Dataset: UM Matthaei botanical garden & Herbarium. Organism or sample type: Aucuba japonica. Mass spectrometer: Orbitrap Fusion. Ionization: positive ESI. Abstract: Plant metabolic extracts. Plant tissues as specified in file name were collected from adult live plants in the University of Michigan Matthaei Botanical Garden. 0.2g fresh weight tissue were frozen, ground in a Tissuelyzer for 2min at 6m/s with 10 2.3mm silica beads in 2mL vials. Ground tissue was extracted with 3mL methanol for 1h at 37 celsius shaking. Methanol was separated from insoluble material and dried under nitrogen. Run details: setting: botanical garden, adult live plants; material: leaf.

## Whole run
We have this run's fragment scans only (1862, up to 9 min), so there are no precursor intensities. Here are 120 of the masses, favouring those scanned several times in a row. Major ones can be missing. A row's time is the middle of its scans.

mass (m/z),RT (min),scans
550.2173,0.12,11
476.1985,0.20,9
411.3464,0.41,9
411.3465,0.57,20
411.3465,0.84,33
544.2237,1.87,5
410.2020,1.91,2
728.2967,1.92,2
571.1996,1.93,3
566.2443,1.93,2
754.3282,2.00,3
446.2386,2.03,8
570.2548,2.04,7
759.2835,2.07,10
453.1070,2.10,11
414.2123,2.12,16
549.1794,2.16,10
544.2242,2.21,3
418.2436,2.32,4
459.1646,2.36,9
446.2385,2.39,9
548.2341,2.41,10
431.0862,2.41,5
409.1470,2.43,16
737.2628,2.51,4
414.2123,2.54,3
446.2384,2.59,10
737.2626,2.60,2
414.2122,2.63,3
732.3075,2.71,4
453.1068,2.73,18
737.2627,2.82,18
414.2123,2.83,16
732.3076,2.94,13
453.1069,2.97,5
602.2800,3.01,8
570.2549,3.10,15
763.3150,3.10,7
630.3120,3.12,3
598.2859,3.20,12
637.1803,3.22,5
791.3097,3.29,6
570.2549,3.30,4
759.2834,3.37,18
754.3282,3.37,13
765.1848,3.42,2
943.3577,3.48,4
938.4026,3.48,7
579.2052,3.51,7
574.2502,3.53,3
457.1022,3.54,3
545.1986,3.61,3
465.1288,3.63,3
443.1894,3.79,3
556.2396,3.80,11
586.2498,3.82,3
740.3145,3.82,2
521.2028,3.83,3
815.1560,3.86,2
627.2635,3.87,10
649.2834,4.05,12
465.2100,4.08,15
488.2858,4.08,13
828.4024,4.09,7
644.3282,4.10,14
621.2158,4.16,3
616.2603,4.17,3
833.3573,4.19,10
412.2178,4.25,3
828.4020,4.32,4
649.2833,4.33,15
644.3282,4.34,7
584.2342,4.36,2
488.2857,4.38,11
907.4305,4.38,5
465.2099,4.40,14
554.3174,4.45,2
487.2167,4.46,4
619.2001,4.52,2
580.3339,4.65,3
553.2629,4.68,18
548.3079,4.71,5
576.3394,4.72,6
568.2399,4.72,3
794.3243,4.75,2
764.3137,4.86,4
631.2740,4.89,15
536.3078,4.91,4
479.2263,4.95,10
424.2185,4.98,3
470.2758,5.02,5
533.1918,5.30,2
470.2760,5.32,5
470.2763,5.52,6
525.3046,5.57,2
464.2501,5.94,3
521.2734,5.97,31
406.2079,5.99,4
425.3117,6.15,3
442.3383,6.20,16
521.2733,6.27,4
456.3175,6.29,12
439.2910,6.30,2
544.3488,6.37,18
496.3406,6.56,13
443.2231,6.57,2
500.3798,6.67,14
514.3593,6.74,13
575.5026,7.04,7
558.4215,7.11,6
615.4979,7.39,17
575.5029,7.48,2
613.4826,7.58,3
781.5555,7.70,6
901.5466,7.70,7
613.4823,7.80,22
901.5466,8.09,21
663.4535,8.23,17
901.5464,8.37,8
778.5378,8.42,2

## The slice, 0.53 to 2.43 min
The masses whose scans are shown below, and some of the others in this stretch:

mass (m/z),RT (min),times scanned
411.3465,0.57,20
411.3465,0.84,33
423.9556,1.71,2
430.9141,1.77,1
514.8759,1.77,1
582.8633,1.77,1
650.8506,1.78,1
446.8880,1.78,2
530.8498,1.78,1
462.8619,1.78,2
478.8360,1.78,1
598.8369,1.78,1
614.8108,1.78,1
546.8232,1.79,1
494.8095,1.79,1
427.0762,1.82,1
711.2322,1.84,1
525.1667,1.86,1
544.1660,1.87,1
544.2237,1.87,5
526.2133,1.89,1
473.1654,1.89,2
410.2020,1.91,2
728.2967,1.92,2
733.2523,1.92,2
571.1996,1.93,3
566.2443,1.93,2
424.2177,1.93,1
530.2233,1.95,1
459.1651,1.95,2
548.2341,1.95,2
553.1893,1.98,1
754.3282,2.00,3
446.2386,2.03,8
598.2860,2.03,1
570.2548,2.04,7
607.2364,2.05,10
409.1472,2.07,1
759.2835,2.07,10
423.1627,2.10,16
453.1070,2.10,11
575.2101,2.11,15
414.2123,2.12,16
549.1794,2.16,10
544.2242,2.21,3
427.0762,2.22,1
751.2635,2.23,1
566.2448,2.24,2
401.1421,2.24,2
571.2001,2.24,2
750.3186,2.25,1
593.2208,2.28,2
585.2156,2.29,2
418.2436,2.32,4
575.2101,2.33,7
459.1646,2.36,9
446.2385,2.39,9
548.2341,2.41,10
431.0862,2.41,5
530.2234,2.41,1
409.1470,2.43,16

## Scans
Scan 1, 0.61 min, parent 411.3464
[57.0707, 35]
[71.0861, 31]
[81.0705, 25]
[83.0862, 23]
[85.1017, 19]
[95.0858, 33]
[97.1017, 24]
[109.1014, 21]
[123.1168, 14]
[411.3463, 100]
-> Ion formula probably C25H47O4+.
Assigned peaks: 411.3463 precursor; 123.1168 C9H15+; 109.1014 C8H13+; 97.1017 C7H13+; 95.0858 C7H11+; 85.1017 C6H13+; 83.0862 C6H11+; 81.0705 C6H9+; 71.0861 C5H11+; 57.0707 C4H9+

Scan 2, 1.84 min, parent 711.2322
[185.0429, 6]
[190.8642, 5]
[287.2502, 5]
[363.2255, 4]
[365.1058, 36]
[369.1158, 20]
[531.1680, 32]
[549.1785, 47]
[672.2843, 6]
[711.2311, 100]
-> Ion formula probably C27H44NaO20+. Confidence 0.75.
Assigned peaks: 711.2311 precursor; 549.1785 C21H34NaO15+; 531.1680 C21H32NaO14+; 369.1158 C15H22NaO9+; 365.1058 C12H22NaO11+; 185.0429 C6H10NaO5+

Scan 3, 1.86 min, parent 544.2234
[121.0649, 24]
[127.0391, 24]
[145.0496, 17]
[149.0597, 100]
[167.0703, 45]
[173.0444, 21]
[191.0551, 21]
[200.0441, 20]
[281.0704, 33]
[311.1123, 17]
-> Ion C21H38NO15+, likely [M+NH4]+ of C21H34O15; structure open. Confidence 0.95. Likely class: Prenol lipids.
Assigned peaks: 191.0551 C7H11O6+; 173.0444 C7H9O5+; 167.0703 C9H11O3+; 149.0597 C9H9O2+; 145.0496 C6H9O4+; 127.0391 C6H7O3+; 121.0649 C8H9O+

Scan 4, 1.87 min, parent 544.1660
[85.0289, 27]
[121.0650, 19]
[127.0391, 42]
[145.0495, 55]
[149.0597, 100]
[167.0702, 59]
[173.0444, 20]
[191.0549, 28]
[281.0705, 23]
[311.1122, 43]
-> Fragments with one fitting formula: 127.0391 C6H7O3+, 121.0650 C8H9O+, 85.0289 C4H5O2+.

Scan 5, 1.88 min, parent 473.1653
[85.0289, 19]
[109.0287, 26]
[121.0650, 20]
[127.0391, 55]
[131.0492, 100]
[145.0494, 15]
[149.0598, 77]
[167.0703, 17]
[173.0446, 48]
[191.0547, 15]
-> Ion formula probably C21H29O12+. Confidence 0.70.
Assigned peaks: 191.0547 C7H11O6+; 173.0446 C7H9O5+; 167.0703 C9H11O3+; 149.0598 C9H9O2+; 145.0494 C6H9O4+; 131.0492 C9H7O+; 127.0391 C6H7O3+; 121.0650 C8H9O+; 109.0287 C6H5O2+; 85.0289 C4H5O2+

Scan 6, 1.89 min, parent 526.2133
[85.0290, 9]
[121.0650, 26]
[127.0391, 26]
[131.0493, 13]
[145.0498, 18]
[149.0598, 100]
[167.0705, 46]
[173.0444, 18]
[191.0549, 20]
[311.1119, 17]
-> Ion C21H36NO14+, likely [M+NH4]+ of C21H32O14; structure open. Confidence 0.98. Likely class: Prenol lipids.
Assigned peaks: 191.0549 C7H11O6+; 173.0444 C7H9O5+; 167.0705 C9H11O3+; 149.0598 C9H9O2+; 145.0498 C6H9O4+; 131.0493 C9H7O+; 127.0391 C6H7O3+; 121.0650 C8H9O+; 85.0290 C4H5O2+

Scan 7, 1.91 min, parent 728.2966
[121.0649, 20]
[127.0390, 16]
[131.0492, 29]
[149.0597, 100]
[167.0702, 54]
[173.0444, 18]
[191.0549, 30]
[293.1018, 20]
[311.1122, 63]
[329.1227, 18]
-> Ion C30H50NO19+, likely [M+NH4]+ of C30H46O19; structure open. Another ion of the same compound would help confirm this. Confidence 0.89.
Assigned peaks: 329.1227 C15H21O8+; 311.1122 C15H19O7+; 293.1018 C15H17O6+; 191.0549 C7H11O6+; 173.0444 C7H9O5+; 167.0702 C9H11O3+; 149.0597 C9H9O2+; 131.0492 C9H7O+; 127.0390 C6H7O3+; 121.0649 C8H9O+

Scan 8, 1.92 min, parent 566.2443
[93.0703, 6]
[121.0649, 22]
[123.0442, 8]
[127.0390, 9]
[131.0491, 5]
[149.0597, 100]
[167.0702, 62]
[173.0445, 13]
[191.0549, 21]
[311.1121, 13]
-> Ion C24H40NO14+, likely [M+NH4]+ of C24H36O14; structure open. Confidence 0.98. Likely class: Prenol lipids.
Assigned peaks: 311.1121 C15H19O7+; 191.0549 C7H11O6+; 173.0445 C7H9O5+; 167.0702 C9H11O3+; 149.0597 C9H9O2+; 131.0491 C9H7O+; 127.0390 C6H7O3+; 123.0442 C7H7O2+; 121.0649 C8H9O+; 93.0703 C7H9+

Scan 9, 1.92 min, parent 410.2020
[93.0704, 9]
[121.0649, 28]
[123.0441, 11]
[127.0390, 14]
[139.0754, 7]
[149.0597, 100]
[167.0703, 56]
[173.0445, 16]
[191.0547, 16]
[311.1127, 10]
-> Ion C17H32NO10+, likely [M+NH4]+ of C17H28O10; structure open. Confidence 0.98. Likely class: Prenol lipids.
Assigned peaks: 311.1127 C15H19O7+; 191.0547 C7H11O6+; 173.0445 C7H9O5+; 167.0703 C9H11O3+; 149.0597 C9H9O2+; 139.0754 C8H11O2+; 127.0390 C6H7O3+; 123.0441 C7H7O2+; 121.0649 C8H9O+; 93.0704 C7H9+

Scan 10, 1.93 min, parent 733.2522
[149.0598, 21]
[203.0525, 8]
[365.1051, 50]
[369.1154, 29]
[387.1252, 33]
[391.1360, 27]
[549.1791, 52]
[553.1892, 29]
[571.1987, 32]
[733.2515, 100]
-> Comes out with scan 7, and together they fit one molecule, C30H46O19, as [M+NH4]+ there and [M+Na]+ here. The ion is then C30H46NaO19+.
Assigned peaks: 733.2515 precursor; 571.1987 C24H36NaO14+; 553.1892 C24H34NaO13+; 549.1791 C21H34NaO15+; 391.1360 C18H24NaO8+; 387.1252 C15H24NaO10+; 369.1154 C15H22NaO9+; 365.1051 C12H22NaO11+; 203.0525 C6H12NaO6+; 149.0598 C9H9O2+

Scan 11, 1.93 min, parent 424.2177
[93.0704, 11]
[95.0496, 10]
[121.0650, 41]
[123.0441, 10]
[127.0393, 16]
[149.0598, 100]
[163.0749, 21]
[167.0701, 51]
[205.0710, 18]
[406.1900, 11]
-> Ion formula probably C18H34NO10+. Confidence 0.80.
Assigned peaks: 205.0710 C8H13O6+; 167.0701 C9H11O3+; 163.0749 C10H11O2+; 149.0598 C9H9O2+; 127.0393 C6H7O3+; 123.0441 C7H7O2+; 121.0650 C8H9O+; 95.0496 C6H7O+; 93.0704 C7H9+

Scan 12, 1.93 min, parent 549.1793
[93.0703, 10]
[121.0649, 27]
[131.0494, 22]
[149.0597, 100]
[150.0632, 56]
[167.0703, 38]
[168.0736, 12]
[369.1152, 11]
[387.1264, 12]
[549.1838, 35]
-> Ion C21H34NaO15+, likely [M+Na]+ of C21H34O15; structure open. A better scan would help confirm this. Confidence 0.91.
Assigned peaks: 549.1838 precursor; 387.1264 C15H24NaO10+; 369.1152 C15H22NaO9+; 167.0703 C9H11O3+; 149.0597 C9H9O2+; 131.0494 C9H7O+; 121.0649 C8H9O+; 93.0703 C7H9+

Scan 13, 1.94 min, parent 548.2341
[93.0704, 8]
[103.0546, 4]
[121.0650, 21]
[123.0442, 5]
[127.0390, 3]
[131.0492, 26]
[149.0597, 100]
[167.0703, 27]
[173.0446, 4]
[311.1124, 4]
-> Ion C24H38NO13+, likely [M+NH4]+ of C24H34O13; structure open. Confidence 0.96. Likely class: Prenol lipids.
Assigned peaks: 311.1124 C15H19O7+; 173.0446 C7H9O5+; 167.0703 C9H11O3+; 149.0597 C9H9O2+; 131.0492 C9H7O+; 123.0442 C7H7O2+; 121.0650 C8H9O+; 93.0704 C7H9+

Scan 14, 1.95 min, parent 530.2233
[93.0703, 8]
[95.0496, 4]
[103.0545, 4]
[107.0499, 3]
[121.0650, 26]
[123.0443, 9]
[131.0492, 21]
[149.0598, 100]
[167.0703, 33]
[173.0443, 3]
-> Ion C24H36NO12+, likely [M+NH4]+ of C24H32O12; structure open. Confidence 1.00.
Assigned peaks: 167.0703 C9H11O3+; 149.0598 C9H9O2+; 131.0492 C9H7O+; 123.0443 C7H7O2+; 121.0650 C8H9O+; 95.0496 C6H7O+; 93.0703 C7H9+

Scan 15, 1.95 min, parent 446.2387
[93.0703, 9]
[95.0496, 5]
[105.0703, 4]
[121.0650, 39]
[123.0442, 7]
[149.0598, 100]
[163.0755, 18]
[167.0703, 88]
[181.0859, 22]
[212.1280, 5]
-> Ion C21H36NO9+, likely [M+NH4]+ of C21H32O9; structure open. Confidence 0.79. Likely class: Prenol lipids.
Assigned peaks: 212.1280 C11H18NO3+; 181.0859 C10H13O3+; 167.0703 C9H11O3+; 163.0755 C10H11O2+; 149.0598 C9H9O2+; 123.0442 C7H7O2+; 121.0650 C8H9O+; 95.0496 C6H7O+; 93.0703 C7H9+

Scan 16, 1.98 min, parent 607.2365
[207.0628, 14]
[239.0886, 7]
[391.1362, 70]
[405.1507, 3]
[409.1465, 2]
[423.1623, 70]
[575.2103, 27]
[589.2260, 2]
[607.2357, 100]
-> Ion C28H40NaO13+, likely [M+Na]+ of C28H40O13; structure open. Confidence 0.96.
Assigned peaks: 607.2357 precursor; 575.2103 C27H36NaO12+ loss of CH4O; 423.1623 C19H28NaO9+; 391.1362 C18H24NaO8+; 239.0886 C10H16NaO5+; 207.0628 C9H12NaO4+

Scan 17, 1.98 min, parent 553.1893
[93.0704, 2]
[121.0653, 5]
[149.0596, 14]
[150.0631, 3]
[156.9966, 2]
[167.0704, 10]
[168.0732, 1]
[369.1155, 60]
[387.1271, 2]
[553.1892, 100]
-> Comes out with scan 13, and together they fit one molecule, C24H34O13, as [M+NH4]+ there and [M+Na]+ here. The ion is then C24H34NaO13+.
Assigned peaks: 553.1892 precursor; 369.1155 C15H22NaO9+; 167.0704 C9H11O3+; 149.0596 C9H9O2+; 121.0653 C8H9O+

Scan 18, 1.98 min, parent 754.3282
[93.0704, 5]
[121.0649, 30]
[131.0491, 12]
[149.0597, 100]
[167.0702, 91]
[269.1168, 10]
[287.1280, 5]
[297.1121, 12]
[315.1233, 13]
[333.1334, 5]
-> Ion C36H52NO16+, likely [M+NH4]+ of C36H48O16; structure open. Confidence 0.82.
Assigned peaks: 333.1334 C18H21O6+; 315.1233 C18H19O5+; 297.1121 C18H17O4+; 287.1280 C17H19O4+; 269.1168 C17H17O3+; 167.0702 C9H11O3+; 149.0597 C9H9O2+; 131.0491 C9H7O+; 121.0649 C8H9O+; 93.0704 C7H9+

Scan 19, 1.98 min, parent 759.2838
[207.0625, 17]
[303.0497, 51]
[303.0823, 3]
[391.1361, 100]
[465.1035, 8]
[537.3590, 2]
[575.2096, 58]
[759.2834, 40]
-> Elutes with scan 18, and the two masses fit one molecule, C36H48O16, as [M+NH4]+ there and [M+Na]+ here. The ion is then C36H48NaO16+.
Assigned peaks: 759.2834 precursor; 575.2096 C27H36NaO12+; 465.1035 C21H21O12+; 391.1361 C18H24NaO8+; 303.0497 C15H11O7+; 207.0625 C9H12NaO4+

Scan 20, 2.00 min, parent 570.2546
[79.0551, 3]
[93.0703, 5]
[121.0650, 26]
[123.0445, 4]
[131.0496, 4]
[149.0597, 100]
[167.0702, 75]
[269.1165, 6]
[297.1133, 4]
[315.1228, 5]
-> Ion C27H40NO12+, likely [M+NH4]+ of C27H36O12; structure open. Confidence 0.98. Likely class: Prenol lipids.
Assigned peaks: 315.1228 C18H19O5+; 297.1133 C18H17O4+; 269.1165 C17H17O3+; 167.0702 C9H11O3+; 149.0597 C9H9O2+; 131.0496 C9H7O+; 121.0650 C8H9O+; 93.0703 C7H9+

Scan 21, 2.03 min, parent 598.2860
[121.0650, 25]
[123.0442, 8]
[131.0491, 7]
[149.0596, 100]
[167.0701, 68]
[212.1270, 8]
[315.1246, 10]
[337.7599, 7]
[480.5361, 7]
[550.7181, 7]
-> Ion formula probably C29H44NO12+. Confidence 0.50.
Assigned peaks: 315.1246 C21H17NO2+•; 167.0701 C9H11O3+; 149.0596 C9H9O2+; 131.0491 C9H7O+; 123.0442 C7H7O2+; 121.0650 C8H9O+

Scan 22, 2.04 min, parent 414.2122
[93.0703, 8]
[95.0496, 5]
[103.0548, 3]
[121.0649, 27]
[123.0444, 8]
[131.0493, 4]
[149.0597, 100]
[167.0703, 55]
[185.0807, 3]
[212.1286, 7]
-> Ion formula probably C20H32NO8+. Confidence 0.73.
Assigned peaks: 212.1286 C11H18NO3+; 167.0703 C9H11O3+; 149.0597 C9H9O2+; 123.0444 C7H7O2+; 121.0649 C8H9O+; 95.0496 C6H7O+; 93.0703 C7H9+

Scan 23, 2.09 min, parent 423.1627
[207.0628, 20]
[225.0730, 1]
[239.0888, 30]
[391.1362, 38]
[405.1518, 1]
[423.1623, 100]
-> Ion C19H28NaO9+, likely [M+Na]+ of C19H28O9; structure open. Confidence 0.93.
Assigned peaks: 423.1623 precursor; 391.1362 C18H24NaO8+ loss of CH4O; 239.0888 C10H16NaO5+; 207.0628 C9H12NaO4+

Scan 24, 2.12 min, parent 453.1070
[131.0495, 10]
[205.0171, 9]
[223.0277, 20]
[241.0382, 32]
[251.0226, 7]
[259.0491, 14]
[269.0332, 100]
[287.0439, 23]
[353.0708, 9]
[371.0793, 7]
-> Formula candidates: C17H25O12S+, score 0.58. If C17H25O12S+: fragment formulas: 371.0793 C16H19O8S+, 287.0439 C8H15O9S+, 269.0332 C8H13O8S+, 259.0491 C7H15O8S+, 251.0226 C8H11O7S+, 241.0382 C7H13O7S+, 223.0277 C7H11O6S+, 205.0171 C7H9O5S+, 131.0495 C9H7O+.

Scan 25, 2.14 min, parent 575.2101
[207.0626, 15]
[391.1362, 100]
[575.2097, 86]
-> Ion C27H36NaO12+, likely [M+Na]+ of C27H36O12; structure open. Confidence 0.95. Likely class: Carboxylic acids and derivatives.
Assigned peaks: 575.2097 precursor; 391.1362 C18H24NaO8+; 207.0626 C9H12NaO4+

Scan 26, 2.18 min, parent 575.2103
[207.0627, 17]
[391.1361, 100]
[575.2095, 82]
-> Ion C27H36NaO12+, likely [M+Na]+ of C27H36O12; structure open. Confidence 0.97. Likely class: Carboxylic acids and derivatives.
Assigned peaks: 575.2095 precursor; 391.1361 C18H24NaO8+; 207.0627 C9H12NaO4+

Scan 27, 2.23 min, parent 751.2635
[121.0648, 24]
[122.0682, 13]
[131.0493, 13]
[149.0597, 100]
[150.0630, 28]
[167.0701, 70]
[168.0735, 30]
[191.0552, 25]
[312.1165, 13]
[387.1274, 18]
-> Fragments with one fitting formula: 121.0648 C8H9O+.

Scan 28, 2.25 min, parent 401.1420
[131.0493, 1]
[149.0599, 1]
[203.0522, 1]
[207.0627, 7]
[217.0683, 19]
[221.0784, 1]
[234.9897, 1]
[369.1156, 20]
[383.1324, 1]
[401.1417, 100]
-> Ion C16H26NaO10+, likely [M+Na]+ of C16H26O10; structure open. Confidence 1.00.
Assigned peaks: 401.1417 precursor; 369.1156 C15H22NaO9+ loss of CH4O; 217.0683 C7H14NaO6+; 207.0627 C9H12NaO4+; 203.0522 C6H12NaO6+

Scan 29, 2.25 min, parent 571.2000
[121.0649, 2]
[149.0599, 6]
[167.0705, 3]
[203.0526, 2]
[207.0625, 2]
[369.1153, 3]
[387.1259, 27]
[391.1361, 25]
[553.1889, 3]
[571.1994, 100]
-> Ion C24H36NaO14+, likely [M+Na]+ of C24H36O14; structure open. Confidence 0.98. Likely class: Prenol lipids.
Assigned peaks: 571.1994 precursor; 553.1889 C24H34NaO13+ loss of H2O; 391.1361 C18H24NaO8+; 387.1259 C15H24NaO10+; 369.1153 C15H22NaO9+; 207.0625 C9H12NaO4+; 203.0526 C6H12NaO6+; 167.0705 C9H11O3+; 149.0599 C9H9O2+; 121.0649 C8H9O+

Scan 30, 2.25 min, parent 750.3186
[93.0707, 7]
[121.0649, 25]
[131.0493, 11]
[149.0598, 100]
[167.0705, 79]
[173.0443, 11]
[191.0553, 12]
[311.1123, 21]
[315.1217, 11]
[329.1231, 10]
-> Ion formula probably C33H52NO18+. Confidence 0.55.
Assigned peaks: 329.1231 C15H21O8+; 315.1217 C18H19O5+; 311.1123 C15H19O7+; 191.0553 C7H11O6+; 173.0443 C7H9O5+; 167.0705 C9H11O3+; 149.0598 C9H9O2+; 131.0493 C9H7O+; 121.0649 C8H9O+; 93.0707 C7H9+

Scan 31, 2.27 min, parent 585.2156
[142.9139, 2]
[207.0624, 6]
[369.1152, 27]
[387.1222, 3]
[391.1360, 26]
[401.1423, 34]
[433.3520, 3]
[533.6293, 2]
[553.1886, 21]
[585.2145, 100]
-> Ion C25H38NaO14+, likely [M+Na]+ of C25H38O14; structure open. Confidence 0.96.
Assigned peaks: 585.2145 precursor; 553.1886 C24H34NaO13+ loss of CH4O; 401.1423 C16H26NaO10+; 391.1360 C18H24NaO8+; 369.1152 C15H22NaO9+; 207.0624 C9H12NaO4+

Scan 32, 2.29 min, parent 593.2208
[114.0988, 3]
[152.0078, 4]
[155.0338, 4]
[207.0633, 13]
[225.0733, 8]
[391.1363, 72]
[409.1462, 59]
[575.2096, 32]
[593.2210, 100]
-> Ion C27H38NaO13+, likely [M+Na]+ of C27H38O13; structure open. Confidence 0.98.
Assigned peaks: 593.2210 precursor; 575.2096 C27H36NaO12+ loss of H2O; 409.1462 C18H26NaO9+; 391.1363 C18H24NaO8+; 225.0733 C9H14NaO5+; 207.0633 C9H12NaO4+; 155.0338 C7H7O4+

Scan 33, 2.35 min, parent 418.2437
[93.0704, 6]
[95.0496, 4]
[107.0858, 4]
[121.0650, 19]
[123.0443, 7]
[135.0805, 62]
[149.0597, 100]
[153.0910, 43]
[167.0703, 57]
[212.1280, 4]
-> Ion C20H36NO8+, likely [M+NH4]+ of C20H32O8; structure open. Confidence 0.82.
Assigned peaks: 212.1280 C11H18NO3+; 167.0703 C9H11O3+; 153.0910 C9H13O2+; 149.0597 C9H9O2+; 135.0805 C9H11O+; 123.0443 C7H7O2+; 121.0650 C8H9O+; 93.0704 C7H9+

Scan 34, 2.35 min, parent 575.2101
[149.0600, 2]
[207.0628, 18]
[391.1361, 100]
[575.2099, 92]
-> Ion C27H36NaO12+, likely [M+Na]+ of C27H36O12; structure open. Confidence 0.95. Likely class: Carboxylic acids and derivatives.
Assigned peaks: 575.2099 precursor; 391.1361 C18H24NaO8+; 207.0628 C9H12NaO4+

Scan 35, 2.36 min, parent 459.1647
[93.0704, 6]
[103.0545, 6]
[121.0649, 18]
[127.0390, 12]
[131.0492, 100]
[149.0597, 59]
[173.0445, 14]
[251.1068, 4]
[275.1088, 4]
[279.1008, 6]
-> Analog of 1-O-Cinnamoyl-6-O-p-coumaroyl-b-D-glucopyranose (O=C(C=Cc1ccc(O)cc1)OCC1OC(OC(=O)C=Cc2ccccc2)C(O)C(O)C1O); mass difference +2.0157, +H2. So [M+H]+ of C24H26O9. Treat the relationship as a lead only.
Assigned peaks: 149.0597 C9H9O2+; 131.0492 C9H7O+; 127.0390 C6H7O3+; 121.0649 C8H9O+; 103.0545 C8H7+; 93.0704 C7H9+

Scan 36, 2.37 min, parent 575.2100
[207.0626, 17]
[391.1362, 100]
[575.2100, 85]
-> Ion C27H36NaO12+, likely [M+Na]+ of C27H36O12; structure open. Confidence 0.97. Likely class: Carboxylic acids and derivatives.
Assigned peaks: 575.2100 precursor; 391.1362 C18H24NaO8+; 207.0626 C9H12NaO4+

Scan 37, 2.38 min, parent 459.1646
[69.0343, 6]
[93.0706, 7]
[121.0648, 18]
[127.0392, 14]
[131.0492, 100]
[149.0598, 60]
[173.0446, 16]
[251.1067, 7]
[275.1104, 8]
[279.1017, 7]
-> The ion is C24H27O9+. Confidence 0.99.
Assigned peaks: 279.1017 C18H15O3+; 251.1067 C17H15O2+; 173.0446 C7H9O5+; 149.0598 C9H9O2+; 131.0492 C9H7O+; 127.0392 C6H7O3+; 121.0648 C8H9O+; 93.0706 C7H9+; 69.0343 C4H5O+

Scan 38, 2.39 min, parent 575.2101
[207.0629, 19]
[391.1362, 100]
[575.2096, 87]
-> The ion is C27H36NaO12+. Confidence 0.94.
Assigned peaks: 575.2096 precursor; 391.1362 C18H24NaO8+; 207.0629 C9H12NaO4+

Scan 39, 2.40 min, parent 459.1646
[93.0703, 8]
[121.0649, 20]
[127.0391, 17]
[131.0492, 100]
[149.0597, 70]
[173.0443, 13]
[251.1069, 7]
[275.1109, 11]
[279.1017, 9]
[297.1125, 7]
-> The ion is C24H27O9+. Confidence 0.99.
Assigned peaks: 297.1125 C18H17O4+; 279.1017 C18H15O3+; 251.1069 C17H15O2+; 173.0443 C7H9O5+; 149.0597 C9H9O2+; 131.0492 C9H7O+; 127.0391 C6H7O3+; 121.0649 C8H9O+; 93.0703 C7H9+

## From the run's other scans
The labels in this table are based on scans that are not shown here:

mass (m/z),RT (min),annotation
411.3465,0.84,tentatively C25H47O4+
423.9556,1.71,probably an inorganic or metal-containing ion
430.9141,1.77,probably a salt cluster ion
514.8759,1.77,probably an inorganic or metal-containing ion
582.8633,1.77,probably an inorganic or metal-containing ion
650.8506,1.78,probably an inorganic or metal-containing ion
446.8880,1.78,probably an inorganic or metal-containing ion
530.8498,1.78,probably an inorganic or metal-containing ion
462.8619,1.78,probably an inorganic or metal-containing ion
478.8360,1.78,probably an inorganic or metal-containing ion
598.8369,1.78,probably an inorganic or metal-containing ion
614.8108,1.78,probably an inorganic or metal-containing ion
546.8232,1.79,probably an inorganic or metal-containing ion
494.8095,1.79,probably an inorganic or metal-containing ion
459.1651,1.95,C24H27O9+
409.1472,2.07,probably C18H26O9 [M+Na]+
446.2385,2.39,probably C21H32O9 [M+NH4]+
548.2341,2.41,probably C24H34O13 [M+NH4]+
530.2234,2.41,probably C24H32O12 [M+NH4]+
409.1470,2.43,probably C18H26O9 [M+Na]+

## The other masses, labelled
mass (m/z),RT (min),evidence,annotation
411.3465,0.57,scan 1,tentatively C25H47O4+
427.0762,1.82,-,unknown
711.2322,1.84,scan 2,tentatively C27H44NaO20+
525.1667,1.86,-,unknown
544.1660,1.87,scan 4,unknown
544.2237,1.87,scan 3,probably C21H34O15 [M+NH4]+
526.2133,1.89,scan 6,probably C21H32O14 [M+NH4]+
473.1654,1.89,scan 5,tentatively C21H29O12+
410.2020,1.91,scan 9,probably C17H28O10 [M+NH4]+
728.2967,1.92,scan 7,probably C30H46O19 [M+NH4]+
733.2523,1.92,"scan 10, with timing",probably [M+Na]+ of the molecule that gives 728.2967 (C30H46O19)
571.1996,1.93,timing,probably [M+Na]+ of the molecule that gives 566.2443 (C24H36O14)
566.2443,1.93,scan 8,probably C24H36O14 [M+NH4]+
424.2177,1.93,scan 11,tentatively C18H34NO10+
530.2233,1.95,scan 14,probably C24H32O12 [M+NH4]+
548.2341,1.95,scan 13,probably C24H34O13 [M+NH4]+
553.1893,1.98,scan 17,probably C24H34O13 [M+Na]+
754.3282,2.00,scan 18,probably C36H48O16 [M+NH4]+
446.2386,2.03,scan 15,probably C21H32O9 [M+NH4]+
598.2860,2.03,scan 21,tentatively C29H44NO12+
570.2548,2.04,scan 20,probably C27H36O12 [M+NH4]+
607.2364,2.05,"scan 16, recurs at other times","probably C28H40O13 [M+Na]+ (perhaps background, or a peak's tail)"
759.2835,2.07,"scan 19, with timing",probably [M+Na]+ of the molecule that gives 754.3282 (C36H48O16)
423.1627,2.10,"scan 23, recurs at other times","probably C19H28O9 [M+Na]+ (perhaps background, or a peak's tail)"
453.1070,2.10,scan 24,unknown
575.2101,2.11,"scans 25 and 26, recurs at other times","probably C27H36O12 [M+Na]+ (perhaps background, or a peak's tail)"
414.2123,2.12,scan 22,tentatively C20H32NO8+
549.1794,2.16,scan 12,probably C21H34O15 [M+Na]+
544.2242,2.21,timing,probably [M+NH4]+ of the molecule that gives 549.1794 (C21H34O15)
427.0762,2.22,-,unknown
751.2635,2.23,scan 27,unknown
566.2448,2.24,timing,probably [M+NH4]+ of the molecule that gives 571.2001 (C24H36O14)
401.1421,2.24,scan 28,probably C16H26O10 [M+Na]+
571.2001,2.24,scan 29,probably C24H36O14 [M+Na]+
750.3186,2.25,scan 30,tentatively C33H52NO18+
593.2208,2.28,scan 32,probably C27H38O13 [M+Na]+
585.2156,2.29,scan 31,probably C25H38O14 [M+Na]+
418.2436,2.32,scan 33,probably C20H32O8 [M+NH4]+
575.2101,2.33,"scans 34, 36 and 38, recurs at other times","probably C27H36O12 [M+Na]+ (perhaps background, or a peak's tail)"
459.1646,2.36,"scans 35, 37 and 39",probably C24H26O9 [M+H]+
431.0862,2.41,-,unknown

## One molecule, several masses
- At 1.92 min, 2 masses probably come from one molecule, C30H46O19: 728.2967 [M+NH4]+ and 733.2523 [M+Na]+.
- At 1.93 min, 2 masses probably come from one molecule, C24H36O14: 566.2443 [M+NH4]+ and 571.1996 [M+Na]+.
- At 2.00 min, 2 masses probably come from one molecule, C36H48O16: 754.3282 [M+NH4]+ and 759.2835 [M+Na]+.
- At 2.16 min, 2 masses probably come from one molecule, C21H34O15: 549.1794 [M+Na]+ and 544.2242 [M+NH4]+.
- At 2.24 min, 2 masses probably come from one molecule, C24H36O14: 571.2001 [M+Na]+ and 566.2448 [M+NH4]+.